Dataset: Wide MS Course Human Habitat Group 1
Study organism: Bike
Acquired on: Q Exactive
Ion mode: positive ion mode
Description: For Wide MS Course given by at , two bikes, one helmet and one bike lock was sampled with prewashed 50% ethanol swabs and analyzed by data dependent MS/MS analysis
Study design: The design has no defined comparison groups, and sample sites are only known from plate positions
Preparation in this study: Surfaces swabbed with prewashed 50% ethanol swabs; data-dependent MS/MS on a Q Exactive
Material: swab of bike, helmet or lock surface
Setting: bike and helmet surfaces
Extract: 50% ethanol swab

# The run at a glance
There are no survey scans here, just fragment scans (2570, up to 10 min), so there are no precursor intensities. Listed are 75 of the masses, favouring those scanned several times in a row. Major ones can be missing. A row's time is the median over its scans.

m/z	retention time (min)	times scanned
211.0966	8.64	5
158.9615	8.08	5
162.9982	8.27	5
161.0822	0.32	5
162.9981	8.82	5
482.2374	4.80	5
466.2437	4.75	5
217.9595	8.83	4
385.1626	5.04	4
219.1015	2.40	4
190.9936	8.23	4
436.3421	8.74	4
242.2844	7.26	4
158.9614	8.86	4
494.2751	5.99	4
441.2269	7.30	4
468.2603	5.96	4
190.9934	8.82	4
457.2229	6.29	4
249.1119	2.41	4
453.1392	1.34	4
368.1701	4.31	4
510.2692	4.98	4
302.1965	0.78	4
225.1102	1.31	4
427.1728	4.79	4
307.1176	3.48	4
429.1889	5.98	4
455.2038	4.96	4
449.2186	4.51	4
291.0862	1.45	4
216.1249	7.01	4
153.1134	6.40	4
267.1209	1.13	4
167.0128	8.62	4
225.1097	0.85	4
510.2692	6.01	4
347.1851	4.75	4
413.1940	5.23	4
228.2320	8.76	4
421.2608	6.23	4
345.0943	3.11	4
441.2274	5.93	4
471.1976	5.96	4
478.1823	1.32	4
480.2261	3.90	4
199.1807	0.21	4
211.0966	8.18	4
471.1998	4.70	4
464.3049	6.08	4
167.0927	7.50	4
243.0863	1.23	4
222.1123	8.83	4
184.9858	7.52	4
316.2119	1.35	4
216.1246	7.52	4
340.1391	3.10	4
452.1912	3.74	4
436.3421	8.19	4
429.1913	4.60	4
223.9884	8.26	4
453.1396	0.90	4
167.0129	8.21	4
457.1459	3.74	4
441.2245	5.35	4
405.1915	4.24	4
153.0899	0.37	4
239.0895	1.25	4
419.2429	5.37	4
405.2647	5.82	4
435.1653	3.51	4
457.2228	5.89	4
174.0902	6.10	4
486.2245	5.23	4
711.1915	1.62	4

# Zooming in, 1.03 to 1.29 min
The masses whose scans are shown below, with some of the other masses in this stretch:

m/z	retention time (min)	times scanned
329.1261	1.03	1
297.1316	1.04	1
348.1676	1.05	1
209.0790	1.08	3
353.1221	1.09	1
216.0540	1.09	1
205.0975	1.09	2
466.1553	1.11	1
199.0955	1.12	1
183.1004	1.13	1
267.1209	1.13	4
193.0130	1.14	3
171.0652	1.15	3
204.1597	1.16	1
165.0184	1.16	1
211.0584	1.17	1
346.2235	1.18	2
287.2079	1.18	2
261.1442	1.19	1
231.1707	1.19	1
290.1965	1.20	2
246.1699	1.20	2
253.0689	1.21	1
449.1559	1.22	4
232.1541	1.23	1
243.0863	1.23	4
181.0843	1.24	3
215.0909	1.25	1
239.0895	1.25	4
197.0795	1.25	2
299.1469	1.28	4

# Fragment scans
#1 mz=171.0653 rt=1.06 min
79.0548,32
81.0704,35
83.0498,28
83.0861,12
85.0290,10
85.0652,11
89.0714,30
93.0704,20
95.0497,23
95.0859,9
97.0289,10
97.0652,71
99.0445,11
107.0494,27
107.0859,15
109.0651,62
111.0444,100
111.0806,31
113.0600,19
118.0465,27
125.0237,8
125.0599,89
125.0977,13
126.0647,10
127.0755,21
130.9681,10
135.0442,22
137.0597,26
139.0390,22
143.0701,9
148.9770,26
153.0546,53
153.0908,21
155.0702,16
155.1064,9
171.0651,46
Ion C8H11O4+, likely [M+H]+ of C8H10O4; structure open. (p = 0.75).
Assigned peaks: 171.0651 C8H11O4+ (precursor) | 153.0546 C8H9O3+ | 143.0701 C7H11O3+ | 139.0390 C7H7O3+ | 135.0442 C8H7O2+ | 127.0755 C7H11O2+ | 125.0599 C7H9O2+ | 125.0237 C6H5O3+ | 113.0600 C6H9O2+ | 111.0444 C6H7O2+ | 109.0651 C7H9O+ | 107.0494 C7H7O+ | 99.0445 C5H7O2+ | 97.0652 C6H9O+ | 97.0289 C5H5O2+ | 95.0497 C6H7O+ | 93.0704 C7H9+ | 85.0652 C5H9O+ | 85.0290 C4H5O2+ | 83.0861 C6H11+ | 83.0498 C5H7O+ | 81.0704 C6H9+ | 79.0548 C6H7+

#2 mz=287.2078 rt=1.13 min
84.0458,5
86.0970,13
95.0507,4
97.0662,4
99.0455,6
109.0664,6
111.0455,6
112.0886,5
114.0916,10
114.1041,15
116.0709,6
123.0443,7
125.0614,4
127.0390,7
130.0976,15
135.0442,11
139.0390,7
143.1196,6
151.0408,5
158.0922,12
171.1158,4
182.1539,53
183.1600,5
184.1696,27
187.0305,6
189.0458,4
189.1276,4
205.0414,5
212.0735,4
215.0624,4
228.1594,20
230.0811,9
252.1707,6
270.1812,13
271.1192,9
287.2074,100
Best ion formula, uncertain: C13H27N4O3+. (p = 0.57).
Assigned peaks: 287.2074 C13H27N4O3+ (precursor) | 270.1812 C13H24N3O3+ | 252.1707 C13H22N3O2+ | 228.1594 C12H22NO3+ | 184.1696 C11H22NO+ | 182.1539 C11H20NO+ | 158.0922 C6H12N3O2+ | 139.0390 C7H7O3+ | 135.0442 C8H7O2+ | 130.0976 C5H12N3O+ | 127.0390 C6H7O3+ | 123.0443 C7H7O2+ | 116.0709 C5H10NO2+ | 114.0916 C6H12NO+ | 86.0970 C5H12N+

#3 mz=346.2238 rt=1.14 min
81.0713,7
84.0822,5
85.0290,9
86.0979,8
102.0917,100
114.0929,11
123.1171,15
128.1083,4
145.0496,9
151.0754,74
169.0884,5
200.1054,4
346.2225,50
Best ion formula, uncertain: C17H32NO6+. This scan alone may not settle the call. (p = 0.61).
Possible structures for C17H31NO6 [M+H]+ (probability): CC1(C)CC(OC(=O)CCC(=O)OCCO)CC(C)(C)N1CCO (in silico): 9% | CC1(C)CC(OCCOC(=O)CCC(=O)O)CC(C)(C)N1CCO (in silico): 3% | something else: 88%
Assigned peaks: 346.2225 C17H32NO6+ (precursor) | 151.0754 C9H11O2+ | 145.0496 C6H9O4+ | 123.1171 C9H15+ | 102.0917 C5H12NO+ | 85.0290 C4H5O2+

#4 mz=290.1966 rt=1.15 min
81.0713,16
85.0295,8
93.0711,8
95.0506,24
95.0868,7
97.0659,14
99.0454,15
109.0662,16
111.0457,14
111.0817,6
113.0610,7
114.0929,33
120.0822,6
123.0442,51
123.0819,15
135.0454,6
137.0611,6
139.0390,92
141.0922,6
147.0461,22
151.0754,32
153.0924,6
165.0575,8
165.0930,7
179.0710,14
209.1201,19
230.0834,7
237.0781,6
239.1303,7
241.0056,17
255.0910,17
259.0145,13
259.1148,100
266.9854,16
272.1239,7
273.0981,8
Unknown.

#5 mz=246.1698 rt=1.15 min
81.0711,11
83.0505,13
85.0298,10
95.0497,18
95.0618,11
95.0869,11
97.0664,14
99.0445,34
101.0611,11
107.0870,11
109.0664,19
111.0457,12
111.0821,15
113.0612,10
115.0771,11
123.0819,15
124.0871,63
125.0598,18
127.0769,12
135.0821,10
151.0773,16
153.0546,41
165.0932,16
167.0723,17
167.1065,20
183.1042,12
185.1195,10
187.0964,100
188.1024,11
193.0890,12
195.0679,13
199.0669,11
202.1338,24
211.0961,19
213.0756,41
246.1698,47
Composition C12H24NO4+; not identified further.

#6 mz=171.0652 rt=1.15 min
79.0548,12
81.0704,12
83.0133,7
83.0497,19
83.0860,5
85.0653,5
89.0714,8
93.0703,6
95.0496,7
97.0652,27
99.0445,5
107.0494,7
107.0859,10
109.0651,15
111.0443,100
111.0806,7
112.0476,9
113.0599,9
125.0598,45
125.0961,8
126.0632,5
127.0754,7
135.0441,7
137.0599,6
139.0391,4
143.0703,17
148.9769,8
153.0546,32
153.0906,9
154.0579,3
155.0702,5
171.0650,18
Composition C8H11O4+; not identified further. This scan alone may not settle the call. (p = 0.98).
Assigned peaks: 171.0650 C8H11O4+ (precursor) | 153.0546 C8H9O3+ | 143.0703 C7H11O3+ | 135.0441 C8H7O2+ | 127.0754 C7H11O2+ | 125.0598 C7H9O2+ | 113.0599 C6H9O2+ | 111.0443 C6H7O2+ | 109.0651 C7H9O+ | 107.0494 C7H7O+ | 99.0445 C5H7O2+ | 97.0652 C6H9O+ | 95.0496 C6H7O+ | 93.0703 C7H9+ | 85.0653 C5H9O+ | 83.0860 C6H11+ | 83.0497 C5H7O+ | 83.0133 C4H3O2+ | 81.0704 C6H9+ | 79.0548 C6H7+

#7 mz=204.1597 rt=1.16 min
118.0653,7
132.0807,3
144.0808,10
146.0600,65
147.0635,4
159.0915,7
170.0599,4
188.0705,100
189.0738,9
Best ion formula, uncertain: C10H22NO3+. This scan alone may not settle the call. Some main peaks are unassigned, so the spectrum may be mixed.

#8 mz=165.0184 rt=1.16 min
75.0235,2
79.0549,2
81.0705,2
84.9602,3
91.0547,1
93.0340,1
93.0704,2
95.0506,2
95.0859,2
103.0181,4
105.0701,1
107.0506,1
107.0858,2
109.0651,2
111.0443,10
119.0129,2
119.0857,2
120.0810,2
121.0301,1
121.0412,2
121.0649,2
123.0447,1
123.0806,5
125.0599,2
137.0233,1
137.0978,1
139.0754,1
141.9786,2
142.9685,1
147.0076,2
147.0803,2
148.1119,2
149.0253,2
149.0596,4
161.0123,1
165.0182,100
Mass differences fit H2O to 147.0076, CO to 137.0233, CH2O2 to 119.0129. Fragments with one fitting formula: 93.0340 C6H5O+.

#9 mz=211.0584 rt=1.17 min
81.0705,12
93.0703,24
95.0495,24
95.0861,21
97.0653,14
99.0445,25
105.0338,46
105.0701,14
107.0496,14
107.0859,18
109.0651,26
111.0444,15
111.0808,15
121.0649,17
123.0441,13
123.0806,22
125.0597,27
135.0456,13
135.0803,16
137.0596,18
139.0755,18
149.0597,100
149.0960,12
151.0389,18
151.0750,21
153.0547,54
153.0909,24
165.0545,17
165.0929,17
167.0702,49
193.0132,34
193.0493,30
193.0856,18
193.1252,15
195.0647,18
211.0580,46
Fragments with one fitting formula: 153.0547 C8H9O3+, 135.0803 C9H11O+, 125.0597 C7H9O2+, 123.0441 C7H7O2+, 121.0649 C8H9O+, 111.0808 C7H11O+, 111.0444 C6H7O2+, 109.0651 C7H9O+, 105.0701 C8H9+, 99.0445 C5H7O2+, 97.0653 C6H9O+, 95.0495 C6H7O+, 81.0705 C6H9+.

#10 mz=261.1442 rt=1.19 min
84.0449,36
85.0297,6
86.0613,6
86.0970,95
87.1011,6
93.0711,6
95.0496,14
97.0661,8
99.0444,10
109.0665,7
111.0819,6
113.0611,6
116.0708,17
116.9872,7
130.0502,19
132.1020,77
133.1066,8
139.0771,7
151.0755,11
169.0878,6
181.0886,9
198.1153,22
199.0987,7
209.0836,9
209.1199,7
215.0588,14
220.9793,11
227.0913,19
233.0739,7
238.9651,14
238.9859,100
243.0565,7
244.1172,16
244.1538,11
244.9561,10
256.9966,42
Mass differences fit NH3 to 244.1172, C5H7NO3 to 132.1020. Fragments with one fitting formula: 132.1020 C6H14NO2+, 130.0502 C5H8NO3+, 116.0708 C5H10NO2+, 99.0444 C5H7O2+, 95.0496 C6H7O+, 86.0970 C5H12N+, 84.0449 C4H6NO+.

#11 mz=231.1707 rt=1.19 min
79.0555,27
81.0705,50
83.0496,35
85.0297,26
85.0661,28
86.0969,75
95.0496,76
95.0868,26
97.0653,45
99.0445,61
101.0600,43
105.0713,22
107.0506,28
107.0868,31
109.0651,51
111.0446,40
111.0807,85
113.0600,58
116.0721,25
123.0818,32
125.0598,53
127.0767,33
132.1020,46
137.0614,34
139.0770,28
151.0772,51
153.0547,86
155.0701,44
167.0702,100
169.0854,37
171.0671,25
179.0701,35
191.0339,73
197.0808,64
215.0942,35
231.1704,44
Composition C11H23N2O3+; not identified further. This scan alone may not settle the call.

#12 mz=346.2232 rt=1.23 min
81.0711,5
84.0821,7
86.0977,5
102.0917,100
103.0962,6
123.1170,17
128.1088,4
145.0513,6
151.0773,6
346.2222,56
Best ion formula, uncertain: C17H32NO6+. This spectrum alone may not be enough to confirm it. (p = 0.58).
Possible structures for C17H31NO6 [M+H]+ (probability): CC1(C)CC(O)CC(C)(C)N1CCOC(=O)CCC(=O)OCCO (in silico): 9% | COC(=O)CC(OCCN1C(C)(C)CC(O)CC1(C)C)C(=O)OC: 3% | something else: 88%
Assigned peaks: 346.2222 C17H32NO6+ (precursor) | 123.1170 C9H15+ | 102.0917 C5H12NO+

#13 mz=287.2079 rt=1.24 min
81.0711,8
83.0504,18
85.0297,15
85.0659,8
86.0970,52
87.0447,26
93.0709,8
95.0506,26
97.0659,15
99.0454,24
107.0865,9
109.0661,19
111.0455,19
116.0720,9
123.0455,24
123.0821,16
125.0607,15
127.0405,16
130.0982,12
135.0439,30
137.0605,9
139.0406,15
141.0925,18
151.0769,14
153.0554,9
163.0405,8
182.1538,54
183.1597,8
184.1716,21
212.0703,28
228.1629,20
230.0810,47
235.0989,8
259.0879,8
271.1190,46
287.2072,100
Fragments with one fitting formula: 87.0447 C4H7O2+, 86.0970 C5H12N+.

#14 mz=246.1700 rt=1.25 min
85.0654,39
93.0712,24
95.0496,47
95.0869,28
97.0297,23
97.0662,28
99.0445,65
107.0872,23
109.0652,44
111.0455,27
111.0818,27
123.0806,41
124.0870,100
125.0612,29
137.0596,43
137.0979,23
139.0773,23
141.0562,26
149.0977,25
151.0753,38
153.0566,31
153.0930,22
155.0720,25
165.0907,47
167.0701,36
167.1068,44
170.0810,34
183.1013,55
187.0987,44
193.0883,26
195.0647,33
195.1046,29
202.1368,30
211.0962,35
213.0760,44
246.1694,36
Composition C12H24NO4+; not identified further.

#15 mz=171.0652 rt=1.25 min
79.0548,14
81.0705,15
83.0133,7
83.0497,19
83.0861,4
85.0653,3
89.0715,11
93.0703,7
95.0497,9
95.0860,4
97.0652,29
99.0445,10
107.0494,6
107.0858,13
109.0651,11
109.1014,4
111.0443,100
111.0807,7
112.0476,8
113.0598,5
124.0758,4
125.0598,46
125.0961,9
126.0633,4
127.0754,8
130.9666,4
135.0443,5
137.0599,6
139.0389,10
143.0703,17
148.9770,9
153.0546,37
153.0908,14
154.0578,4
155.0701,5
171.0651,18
Composition C8H11O4+; not identified further. (p = 1.00).
Assigned peaks: 171.0651 C8H11O4+ (precursor) | 153.0546 C8H9O3+ | 143.0703 C7H11O3+ | 139.0389 C7H7O3+ | 135.0443 C8H7O2+ | 127.0754 C7H11O2+ | 125.0598 C7H9O2+ | 113.0598 C6H9O2+ | 111.0443 C6H7O2+ | 109.0651 C7H9O+ | 107.0494 C7H7O+ | 99.0445 C5H7O2+ | 97.0652 C6H9O+ | 95.0497 C6H7O+ | 93.0703 C7H9+ | 83.0497 C5H7O+ | 83.0133 C4H3O2+ | 81.0705 C6H9+ | 79.0548 C6H7+

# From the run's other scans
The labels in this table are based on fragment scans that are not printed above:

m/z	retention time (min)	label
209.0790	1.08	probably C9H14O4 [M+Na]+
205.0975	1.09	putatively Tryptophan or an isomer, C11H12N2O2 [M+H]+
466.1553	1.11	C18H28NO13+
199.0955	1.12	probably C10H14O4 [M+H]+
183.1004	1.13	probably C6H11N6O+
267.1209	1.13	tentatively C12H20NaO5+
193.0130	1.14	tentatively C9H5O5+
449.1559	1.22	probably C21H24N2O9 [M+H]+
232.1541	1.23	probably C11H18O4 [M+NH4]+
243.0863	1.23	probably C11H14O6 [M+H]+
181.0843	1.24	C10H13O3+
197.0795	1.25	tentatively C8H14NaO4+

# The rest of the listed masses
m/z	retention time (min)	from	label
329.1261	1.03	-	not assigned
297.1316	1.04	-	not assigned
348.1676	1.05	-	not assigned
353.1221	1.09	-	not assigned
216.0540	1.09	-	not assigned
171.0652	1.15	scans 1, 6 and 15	probably C8H10O4 [M+H]+
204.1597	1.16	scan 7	tentatively C10H22NO3+ (the spectrum may be mixed)
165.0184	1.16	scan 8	not assigned
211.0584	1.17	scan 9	not assigned
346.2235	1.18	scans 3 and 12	tentatively C17H32NO6+
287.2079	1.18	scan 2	tentatively C13H27N4O3+
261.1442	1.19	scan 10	not assigned
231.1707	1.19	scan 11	probably C11H23N2O3+
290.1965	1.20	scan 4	not assigned
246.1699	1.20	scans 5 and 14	probably C12H24NO4+
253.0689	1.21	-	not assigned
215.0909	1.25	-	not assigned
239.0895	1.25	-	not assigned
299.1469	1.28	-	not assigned